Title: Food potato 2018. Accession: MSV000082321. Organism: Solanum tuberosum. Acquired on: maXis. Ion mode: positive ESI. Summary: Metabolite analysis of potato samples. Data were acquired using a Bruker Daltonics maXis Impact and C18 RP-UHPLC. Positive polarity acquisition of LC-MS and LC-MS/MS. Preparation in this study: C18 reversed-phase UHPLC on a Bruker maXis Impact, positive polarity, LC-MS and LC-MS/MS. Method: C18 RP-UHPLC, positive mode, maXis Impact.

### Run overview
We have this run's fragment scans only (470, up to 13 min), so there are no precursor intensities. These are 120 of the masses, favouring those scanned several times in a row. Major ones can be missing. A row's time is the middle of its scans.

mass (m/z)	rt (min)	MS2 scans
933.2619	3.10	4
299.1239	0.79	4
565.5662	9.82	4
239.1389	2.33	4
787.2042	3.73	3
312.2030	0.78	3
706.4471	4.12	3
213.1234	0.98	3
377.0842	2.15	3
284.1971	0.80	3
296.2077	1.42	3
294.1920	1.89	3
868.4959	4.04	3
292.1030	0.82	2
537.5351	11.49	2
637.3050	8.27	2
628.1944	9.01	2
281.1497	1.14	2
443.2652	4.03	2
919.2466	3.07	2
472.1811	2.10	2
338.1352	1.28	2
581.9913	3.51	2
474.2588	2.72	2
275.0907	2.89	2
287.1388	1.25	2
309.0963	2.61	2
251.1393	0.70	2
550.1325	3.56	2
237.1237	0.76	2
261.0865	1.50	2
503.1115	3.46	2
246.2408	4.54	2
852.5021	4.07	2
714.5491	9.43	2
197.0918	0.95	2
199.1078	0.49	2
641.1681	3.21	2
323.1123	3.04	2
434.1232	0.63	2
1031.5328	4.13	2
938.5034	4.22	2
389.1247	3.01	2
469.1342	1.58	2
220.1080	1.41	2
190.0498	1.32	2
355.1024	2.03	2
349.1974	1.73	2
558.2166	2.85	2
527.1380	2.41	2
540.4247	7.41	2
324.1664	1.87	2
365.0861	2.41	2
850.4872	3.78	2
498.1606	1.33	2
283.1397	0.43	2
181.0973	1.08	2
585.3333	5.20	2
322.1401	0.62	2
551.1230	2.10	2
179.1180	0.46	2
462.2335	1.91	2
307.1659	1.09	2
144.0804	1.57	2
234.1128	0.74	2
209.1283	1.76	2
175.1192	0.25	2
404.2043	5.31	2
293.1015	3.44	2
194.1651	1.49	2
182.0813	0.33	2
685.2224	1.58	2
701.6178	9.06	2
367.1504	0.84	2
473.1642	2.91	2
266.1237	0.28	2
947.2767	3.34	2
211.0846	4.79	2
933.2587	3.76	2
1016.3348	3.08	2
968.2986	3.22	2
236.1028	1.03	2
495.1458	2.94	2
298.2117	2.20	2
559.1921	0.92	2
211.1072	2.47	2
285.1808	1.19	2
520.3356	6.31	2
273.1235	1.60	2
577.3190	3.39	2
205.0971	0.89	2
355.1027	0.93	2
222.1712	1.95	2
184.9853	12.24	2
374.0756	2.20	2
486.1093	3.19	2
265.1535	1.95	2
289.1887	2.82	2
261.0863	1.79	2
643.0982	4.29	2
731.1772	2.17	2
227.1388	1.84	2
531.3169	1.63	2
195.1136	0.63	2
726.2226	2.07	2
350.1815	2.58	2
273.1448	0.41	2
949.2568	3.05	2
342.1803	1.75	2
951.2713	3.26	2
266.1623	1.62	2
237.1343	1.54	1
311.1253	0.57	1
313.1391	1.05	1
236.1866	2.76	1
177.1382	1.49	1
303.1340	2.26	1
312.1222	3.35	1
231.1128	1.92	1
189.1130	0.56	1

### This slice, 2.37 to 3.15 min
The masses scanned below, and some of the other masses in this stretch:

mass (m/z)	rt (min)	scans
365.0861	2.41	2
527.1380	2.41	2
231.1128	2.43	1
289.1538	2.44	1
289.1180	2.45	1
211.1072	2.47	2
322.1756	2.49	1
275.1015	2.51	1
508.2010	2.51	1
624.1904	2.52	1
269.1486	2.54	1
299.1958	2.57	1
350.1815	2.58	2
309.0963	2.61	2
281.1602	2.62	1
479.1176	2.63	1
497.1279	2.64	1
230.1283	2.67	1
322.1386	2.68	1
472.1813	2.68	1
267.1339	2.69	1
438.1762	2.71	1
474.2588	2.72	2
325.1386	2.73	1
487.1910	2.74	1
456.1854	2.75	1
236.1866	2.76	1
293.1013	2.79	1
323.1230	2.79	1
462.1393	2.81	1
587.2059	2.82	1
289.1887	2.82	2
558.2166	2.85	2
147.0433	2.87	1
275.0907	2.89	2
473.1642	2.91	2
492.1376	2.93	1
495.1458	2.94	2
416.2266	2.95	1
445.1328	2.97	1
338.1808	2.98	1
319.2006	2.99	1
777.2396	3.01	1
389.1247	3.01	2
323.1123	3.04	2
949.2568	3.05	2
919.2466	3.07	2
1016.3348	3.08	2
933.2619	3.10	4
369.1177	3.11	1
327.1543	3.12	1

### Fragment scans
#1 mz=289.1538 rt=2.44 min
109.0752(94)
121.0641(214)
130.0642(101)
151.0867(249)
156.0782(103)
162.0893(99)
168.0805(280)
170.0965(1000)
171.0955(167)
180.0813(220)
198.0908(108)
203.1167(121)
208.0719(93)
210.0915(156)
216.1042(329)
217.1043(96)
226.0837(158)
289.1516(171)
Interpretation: Ion C16H21N2O3+, likely [M+H]+ of C16H20N2O3; structure open.
Assigned peaks:
- 109.0752 C6H9N2+
- 121.0641 C8H9O+
- 130.0642 C9H8N+
- 151.0867 C8H11N2O+
- 168.0805 C12H10N+
- 170.0965 C12H12N+
- 180.0813 C13H10N+
- 198.0908 C13H12NO+ (loss of C3H9NO2)
- 203.1167 C12H15N2O+ (loss of C4H6O2)
- 210.0915 C14H12NO+

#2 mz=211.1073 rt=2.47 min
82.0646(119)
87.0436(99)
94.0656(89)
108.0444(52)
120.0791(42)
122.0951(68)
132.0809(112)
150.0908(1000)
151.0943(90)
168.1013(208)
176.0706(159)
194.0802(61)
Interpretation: Ion C10H15N2O3+, likely [M+H]+ of C10H14N2O3; structure open.
Assigned peaks:
- 82.0646 C5H8N+
- 87.0436 C4H7O2+
- 94.0656 C6H8N+
- 108.0444 C6H6NO+
- 122.0951 C8H12N+ (loss of C2H3NO3)
- 132.0809 C9H10N+ (loss of CH5NO3)
- 150.0908 C9H12NO+ (loss of CH3NO2)
- 168.1013 C9H14NO2+ (loss of HNCO)
- 176.0706 C10H10NO2+ (loss of H2O + NH3)
- 194.0802 C10H12NO3+ (loss of NH3)

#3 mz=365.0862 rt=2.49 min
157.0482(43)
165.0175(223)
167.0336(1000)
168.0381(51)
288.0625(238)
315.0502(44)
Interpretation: Best ion formula, uncertain: C17H17O9+.
Assigned peaks:
- 157.0482 C7H9O4+
- 165.0175 C8H5O4+
- 167.0336 C8H7O4+
- 288.0625 C15H12O6+•
- 315.0502 C16H11O7+

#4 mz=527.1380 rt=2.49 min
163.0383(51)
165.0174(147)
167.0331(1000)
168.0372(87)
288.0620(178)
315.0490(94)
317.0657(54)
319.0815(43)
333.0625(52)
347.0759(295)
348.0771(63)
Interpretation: Ion C23H27O14+, likely [M+H]+ of C23H26O14; structure open.
Assigned peaks:
- 163.0383 C9H7O3+
- 165.0174 C8H5O4+
- 167.0331 C8H7O4+
- 288.0620 C15H12O6+•
- 315.0490 C16H11O7+
- 317.0657 C16H13O7+
- 319.0815 C16H15O7+
- 347.0759 C17H15O8+

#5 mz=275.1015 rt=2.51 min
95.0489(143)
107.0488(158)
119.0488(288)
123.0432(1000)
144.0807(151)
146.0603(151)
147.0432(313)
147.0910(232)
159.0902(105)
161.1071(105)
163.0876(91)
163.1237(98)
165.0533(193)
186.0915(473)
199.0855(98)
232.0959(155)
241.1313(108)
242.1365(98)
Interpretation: Best ion formula, uncertain: C14H15N2O4+.
Assigned peaks:
- 95.0489 C6H7O+
- 107.0488 C7H7O+
- 119.0488 C8H7O+
- 123.0432 C7H7O2+
- 144.0807 C10H10N+
- 146.0603 C9H8NO+
- 147.0432 C9H7O2+
- 147.0910 C9H11N2+
- 159.0902 C10H11N2+
- 161.1071 C10H13N2+
- 165.0533 C9H9O3+
- 186.0915 C12H12NO+ (loss of C2H3NO3)
- 199.0855 C12H11N2O+ (loss of C2H4O3)
- 232.0959 C13H14NO3+ (loss of HNCO)

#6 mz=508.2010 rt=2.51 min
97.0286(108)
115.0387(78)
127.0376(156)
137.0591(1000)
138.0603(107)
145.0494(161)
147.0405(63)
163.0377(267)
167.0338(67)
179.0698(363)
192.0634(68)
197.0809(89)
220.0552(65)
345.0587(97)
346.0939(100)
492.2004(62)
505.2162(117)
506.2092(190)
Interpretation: Ion C21H34NO13+, likely [M+NH4]+ of C21H30O13; structure open.
Assigned peaks:
- 97.0286 C5H5O2+
- 115.0387 C5H7O3+
- 127.0376 C6H7O3+
- 137.0591 C8H9O2+
- 145.0494 C6H9O4+
- 163.0377 C9H7O3+
- 167.0338 C8H7O4+
- 179.0698 C10H11O3+
- 197.0809 C10H13O4+

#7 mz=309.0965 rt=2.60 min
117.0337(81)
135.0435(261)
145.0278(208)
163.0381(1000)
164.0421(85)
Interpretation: Ion formula C15H17O7+; adduct and structure open. Likely class: Cinnamic acids and derivatives.
Assigned peaks:
- 117.0337 C8H5O+
- 135.0435 C8H7O2+
- 145.0278 C9H5O2+
- 163.0381 C9H7O3+

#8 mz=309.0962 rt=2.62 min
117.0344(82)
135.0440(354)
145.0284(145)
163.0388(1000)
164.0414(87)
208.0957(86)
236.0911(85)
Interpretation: Best ion formula, uncertain: C15H17O7+. A better scan would help confirm this.
Assigned peaks:
- 117.0344 C8H5O+
- 135.0440 C8H7O2+
- 145.0284 C9H5O2+
- 163.0388 C9H7O3+

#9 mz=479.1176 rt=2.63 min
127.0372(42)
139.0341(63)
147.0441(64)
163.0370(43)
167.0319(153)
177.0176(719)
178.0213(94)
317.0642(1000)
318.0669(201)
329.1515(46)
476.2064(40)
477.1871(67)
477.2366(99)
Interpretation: Ion formula C22H23O12+; adduct and structure open. A better scan would help confirm this.
Assigned peaks:
- 147.0441 C9H7O2+
- 177.0176 C9H5O4+
- 317.0642 C16H13O7+

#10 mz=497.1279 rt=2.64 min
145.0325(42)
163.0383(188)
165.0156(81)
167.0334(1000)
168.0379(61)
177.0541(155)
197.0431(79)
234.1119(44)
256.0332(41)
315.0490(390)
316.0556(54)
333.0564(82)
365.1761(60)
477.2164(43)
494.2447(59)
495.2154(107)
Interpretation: Best ion formula, uncertain: C22H25O13+.
Assigned peaks:
- 163.0383 C9H7O3+
- 167.0334 C8H7O4+
- 177.0541 C10H9O3+
- 197.0431 C9H9O5+
- 315.0490 C16H11O7+

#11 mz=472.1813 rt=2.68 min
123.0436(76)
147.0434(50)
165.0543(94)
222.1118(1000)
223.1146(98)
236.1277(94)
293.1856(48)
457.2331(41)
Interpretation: Ion formula C21H30NO11+; adduct and structure open. A better scan would help confirm this.
Assigned peaks:
- 123.0436 C7H7O2+
- 147.0434 C9H7O2+
- 165.0543 C9H9O3+
- 222.1118 C12H16NO3+
- 236.1277 C13H18NO3+

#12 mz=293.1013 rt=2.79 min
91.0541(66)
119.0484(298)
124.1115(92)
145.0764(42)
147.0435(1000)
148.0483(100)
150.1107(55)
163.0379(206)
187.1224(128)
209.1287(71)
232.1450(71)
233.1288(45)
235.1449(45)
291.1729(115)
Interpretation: Ion C15H17O6+, likely [M+H]+ of C15H16O6; structure open.
Assigned peaks:
- 91.0541 C7H7+
- 119.0484 C8H7O+
- 147.0435 C9H7O2+
- 163.0379 C9H7O3+

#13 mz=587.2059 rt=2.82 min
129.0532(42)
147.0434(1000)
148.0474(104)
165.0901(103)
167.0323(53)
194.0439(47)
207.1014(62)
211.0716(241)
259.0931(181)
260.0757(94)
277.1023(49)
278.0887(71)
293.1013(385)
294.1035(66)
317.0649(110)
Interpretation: Candidate ion formulas, none certain: C25H35N2O14+ 0.09.

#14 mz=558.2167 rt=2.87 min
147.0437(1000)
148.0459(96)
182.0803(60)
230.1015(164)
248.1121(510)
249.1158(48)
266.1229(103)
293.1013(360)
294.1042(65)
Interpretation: Ion C25H36NO13+, likely [M+H]+ of C25H35NO13; structure open.
Assigned peaks:
- 147.0437 C9H7O2+
- 182.0803 C9H12NO3+
- 230.1015 C10H16NO5+
- 248.1121 C10H18NO6+
- 266.1229 C10H20NO7+
- 293.1013 C15H17O6+

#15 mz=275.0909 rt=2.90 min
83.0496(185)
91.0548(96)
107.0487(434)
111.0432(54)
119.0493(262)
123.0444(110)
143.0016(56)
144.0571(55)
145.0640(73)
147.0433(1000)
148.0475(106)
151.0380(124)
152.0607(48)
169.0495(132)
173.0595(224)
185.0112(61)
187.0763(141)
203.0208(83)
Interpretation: Ion formula C15H15O5+; adduct and structure open.
Assigned peaks:
- 83.0496 C5H7O+
- 91.0548 C7H7+
- 107.0487 C7H7O+
- 111.0432 C6H7O2+
- 119.0493 C8H7O+
- 123.0444 C7H7O2+
- 145.0640 C10H9O+
- 147.0433 C9H7O2+
- 151.0380 C8H7O3+
- 169.0495 C8H9O4+
- 173.0595 C11H9O2+
- 187.0763 C12H11O2+ (loss of C3H4O3)

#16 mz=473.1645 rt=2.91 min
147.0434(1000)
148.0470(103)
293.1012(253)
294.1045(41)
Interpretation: Ion C21H29O12+, likely [M+H]+ of C21H28O12; structure open.
Assigned peaks:
- 147.0434 C9H7O2+
- 293.1012 C15H17O6+
Structure candidates for C21H28O12 [M+H]+, most likely first:
- CC1OC(OCC2OC(O)C(O)C(O)C2O)C(O)C(O)C1OC(=O)C=Cc1ccc(O)cc1 (in silico) (0.10)
- CC1OC(OCC2OC(O)C(O)C(O)C2O)C(OC(=O)C=Cc2ccc(O)cc2)C(O)C1O (in silico) (0.05)
- not listed (0.85)

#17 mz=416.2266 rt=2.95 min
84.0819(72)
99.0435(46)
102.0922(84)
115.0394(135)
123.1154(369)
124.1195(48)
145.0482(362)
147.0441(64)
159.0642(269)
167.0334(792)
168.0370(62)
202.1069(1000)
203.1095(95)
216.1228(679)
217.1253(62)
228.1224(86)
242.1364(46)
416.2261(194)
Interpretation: Ion C20H34NO8+, likely [M+H]+ of C20H33NO8; structure open. A better scan would help confirm this.
Assigned peaks:
- 99.0435 C5H7O2+
- 102.0922 C5H12NO+
- 115.0394 C5H7O3+
- 123.1154 C9H15+
- 145.0482 C6H9O4+
- 147.0441 C9H7O2+
- 159.0642 C7H11O4+
- 167.0334 C8H7O4+
- 202.1069 C9H16NO4+
- 216.1228 C10H18NO4+
- 228.1224 C11H18NO4+
- 416.2261 C20H34NO8+ (precursor)

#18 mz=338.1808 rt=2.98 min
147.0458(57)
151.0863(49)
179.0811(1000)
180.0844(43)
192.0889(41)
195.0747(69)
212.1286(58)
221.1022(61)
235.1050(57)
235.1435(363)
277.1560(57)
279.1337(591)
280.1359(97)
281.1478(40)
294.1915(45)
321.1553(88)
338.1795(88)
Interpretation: No confident match or formula.

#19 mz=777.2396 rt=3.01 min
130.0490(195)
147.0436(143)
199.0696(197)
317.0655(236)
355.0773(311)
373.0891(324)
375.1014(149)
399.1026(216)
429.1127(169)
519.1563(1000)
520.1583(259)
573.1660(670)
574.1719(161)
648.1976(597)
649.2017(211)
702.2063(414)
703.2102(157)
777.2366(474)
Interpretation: Losses from the precursor: C2H5NO2 to 702.2063, C5H7NO3 to 648.1976.

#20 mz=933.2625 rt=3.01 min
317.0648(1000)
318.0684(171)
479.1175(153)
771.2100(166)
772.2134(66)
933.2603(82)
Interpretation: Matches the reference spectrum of Petunidin-3-coumaroyl rutinoside-5-glucoside. Formula C43H49O23, ion [M]+, structure OCC1OC(Oc2cc(O)cc3[o+]c(-c4cc(O)c(O)c(OC)c4)c(OC4OC(COC5OC(C)C(OC(=O)C=Cc6ccc(O)cc6)C(O)C5O)C(O)C(O)C4O)cc23)C(O)C(O)C1O. A positional isomer or stereoisomer could give the same spectrum. Belongs to Phenylpropanoids and polyketides / Flavonoids.
Assigned peaks:
- 317.0648 C16H13O7+
- 479.1175 C22H23O12+
- 771.2100 C37H39O18+
- 933.2603 C43H49O23+ (precursor)

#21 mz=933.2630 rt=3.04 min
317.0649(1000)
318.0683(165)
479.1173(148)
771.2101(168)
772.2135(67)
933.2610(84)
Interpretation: [M]+ of Petunidin-3-coumaroyl rutinoside-5-glucoside (C43H49O23); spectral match. COc1cc(-c2[o+]c3cc(O)cc(OC4OC(CO)C(O)C(O)C4O)c3cc2OC2OC(COC3OC(C)C(OC(=O)C=Cc4ccc(O)cc4)C(O)C3O)C(O)C(O)C2O)cc(O)c1O Regioisomers cannot be ruled out by MS2. Belongs to Phenylpropanoids and polyketides / Flavonoids.
Assigned peaks:
- 317.0649 C16H13O7+
- 479.1173 C22H23O12+
- 771.2101 C37H39O18+
- 933.2610 C43H49O23+ (precursor)

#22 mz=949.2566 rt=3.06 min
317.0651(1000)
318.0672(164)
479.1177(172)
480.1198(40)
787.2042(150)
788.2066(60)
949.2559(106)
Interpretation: [M]+ of C43H49O24; a weak lead is COc1cc(-c2[o+]c3cc(O)cc(OC4OC(CO)C(O)C(O)C4O)c3cc2OC2OC(COC3OC(C)C(OC(=O)C=Cc4ccc(O)c(O)c4)C(O)C3O)C(O)C(O)C2O)cc(O)c1O or something close to it. Likely class: Flavonoids.
Assigned peaks:
- 317.0651 C16H13O7+
- 479.1177 C22H23O12+
- 787.2042 C37H39O19+
- 949.2559 C43H49O24+ (precursor)
Structure candidates for C43H49O24 [M]+, most likely first:
- COc1cc(-c2[o+]c3cc(O)cc(OC4OC(CO)C(O)C(O)C4O)c3cc2OC2OC(COC3OC(C)C(OC(=O)C=Cc4ccc(O)c(O)c4)C(O)C3O)C(O)C(O)C2O)cc(O)c1O (0.38)
- COc1cc(-c2[o+]c3cc(O)cc(OC4OC(CO)C(O)C(O)C4O)c3cc2OC2OC(COC3OC(C)C(O)C(O)C3O)C(O)C(OC(=O)C=Cc3ccc(O)c(O)c3)C2O)cc(O)c1O (0.06)
- not listed (0.56)

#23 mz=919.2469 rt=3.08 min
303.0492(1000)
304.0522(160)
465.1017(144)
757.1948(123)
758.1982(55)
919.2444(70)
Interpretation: [M]+ of C42H47O23; a weak lead is Delphinidin-3-coumaroyl rutinoside-5-glucoside, CC1OC(OCC2OC(Oc3cc4c(OC5OC(CO)C(O)C(O)C5O)cc(O)cc4[o+]c3-c3cc(O)c(O)c(O)c3)C(O)C(O)C2O)C(O)C(O)C1OC(=O)C=Cc1ccc(O)cc1 or something close to it. Likely class: Flavonoids.
Assigned peaks:
- 303.0492 C15H11O7+
- 465.1017 C21H21O12+
- 757.1948 C36H37O18+
- 919.2444 C42H47O23+ (precursor)

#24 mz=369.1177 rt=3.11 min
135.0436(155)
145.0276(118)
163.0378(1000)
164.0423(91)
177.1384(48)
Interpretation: Ion C17H21O9+, likely [M+H]+ of C17H20O9; structure open. Likely class: Cinnamic acids and derivatives.
Assigned peaks:
- 135.0436 C8H7O2+
- 145.0276 C9H5O2+
- 163.0378 C9H7O3+

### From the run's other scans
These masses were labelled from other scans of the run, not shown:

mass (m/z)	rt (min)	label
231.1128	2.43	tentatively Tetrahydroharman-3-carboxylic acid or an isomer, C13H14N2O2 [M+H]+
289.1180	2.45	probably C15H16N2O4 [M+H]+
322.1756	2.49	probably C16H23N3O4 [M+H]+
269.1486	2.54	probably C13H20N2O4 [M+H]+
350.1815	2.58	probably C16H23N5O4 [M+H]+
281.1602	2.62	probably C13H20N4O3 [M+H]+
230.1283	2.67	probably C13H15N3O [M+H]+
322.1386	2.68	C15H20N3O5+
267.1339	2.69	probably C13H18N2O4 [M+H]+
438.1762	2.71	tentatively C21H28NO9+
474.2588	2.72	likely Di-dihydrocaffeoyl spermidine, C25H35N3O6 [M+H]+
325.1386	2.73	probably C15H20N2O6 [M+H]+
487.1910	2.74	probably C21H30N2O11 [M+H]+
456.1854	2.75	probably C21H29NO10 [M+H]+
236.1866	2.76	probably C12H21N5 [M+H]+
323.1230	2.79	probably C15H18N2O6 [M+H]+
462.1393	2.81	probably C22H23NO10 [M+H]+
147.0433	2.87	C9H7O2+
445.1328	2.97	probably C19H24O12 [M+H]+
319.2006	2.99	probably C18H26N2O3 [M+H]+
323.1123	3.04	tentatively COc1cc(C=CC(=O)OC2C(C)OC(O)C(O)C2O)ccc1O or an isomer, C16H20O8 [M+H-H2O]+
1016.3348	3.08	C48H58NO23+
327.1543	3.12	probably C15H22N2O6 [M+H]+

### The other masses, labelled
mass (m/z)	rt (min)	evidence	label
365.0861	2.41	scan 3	tentatively C17H17O9+
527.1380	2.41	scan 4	probably C23H26O14 [M+H]+
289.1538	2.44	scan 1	probably C16H20N2O3 [M+H]+
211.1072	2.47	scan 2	probably C10H14N2O3 [M+H]+
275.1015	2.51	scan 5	tentatively C14H15N2O4+
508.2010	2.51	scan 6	probably C21H30O13 [M+NH4]+
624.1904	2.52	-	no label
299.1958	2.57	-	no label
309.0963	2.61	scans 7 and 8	C15H17O7+
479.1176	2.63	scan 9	probably C22H23O12+
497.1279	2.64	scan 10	tentatively C22H25O13+
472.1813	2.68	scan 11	probably C21H30NO11+
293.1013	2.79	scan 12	probably C15H16O6 [M+H]+
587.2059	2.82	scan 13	no label
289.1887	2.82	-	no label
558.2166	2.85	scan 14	probably C25H35NO13 [M+H]+
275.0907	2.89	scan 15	C15H15O5+
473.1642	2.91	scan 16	probably C21H28O12 [M+H]+
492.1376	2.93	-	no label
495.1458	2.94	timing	probably [M+Na]+ of the molecule that gives 473.1642 (C21H28O12)
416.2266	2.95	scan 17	probably C20H33NO8 [M+H]+
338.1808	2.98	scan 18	no label
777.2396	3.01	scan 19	no label
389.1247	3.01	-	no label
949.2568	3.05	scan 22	tentatively COc1cc(-c2[o+]c3cc(O)cc(OC4OC(CO)C(O)C(O)C4O)c3cc2OC2OC(COC3OC(C)C(OC(=O)C=Cc4ccc(O)c(O)c4)C(O)C3O)C(O)C(O)C2O)cc(O)c1O or an isomer, C43H49O24 [M]+
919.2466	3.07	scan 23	tentatively Delphinidin-3-coumaroyl rutinoside-5-glucoside or an isomer, C42H47O23 [M]+
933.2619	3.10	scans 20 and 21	putatively Petunidin-3-coumaroyl rutinoside-5-glucoside or an isomer, C43H49O23 [M]+
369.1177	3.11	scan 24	probably C17H20O9 [M+H]+

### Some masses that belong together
- At 2.91 min, 2 masses probably come from one molecule, C21H28O12: 473.1642 [M+H]+ and 495.1458 [M+Na]+.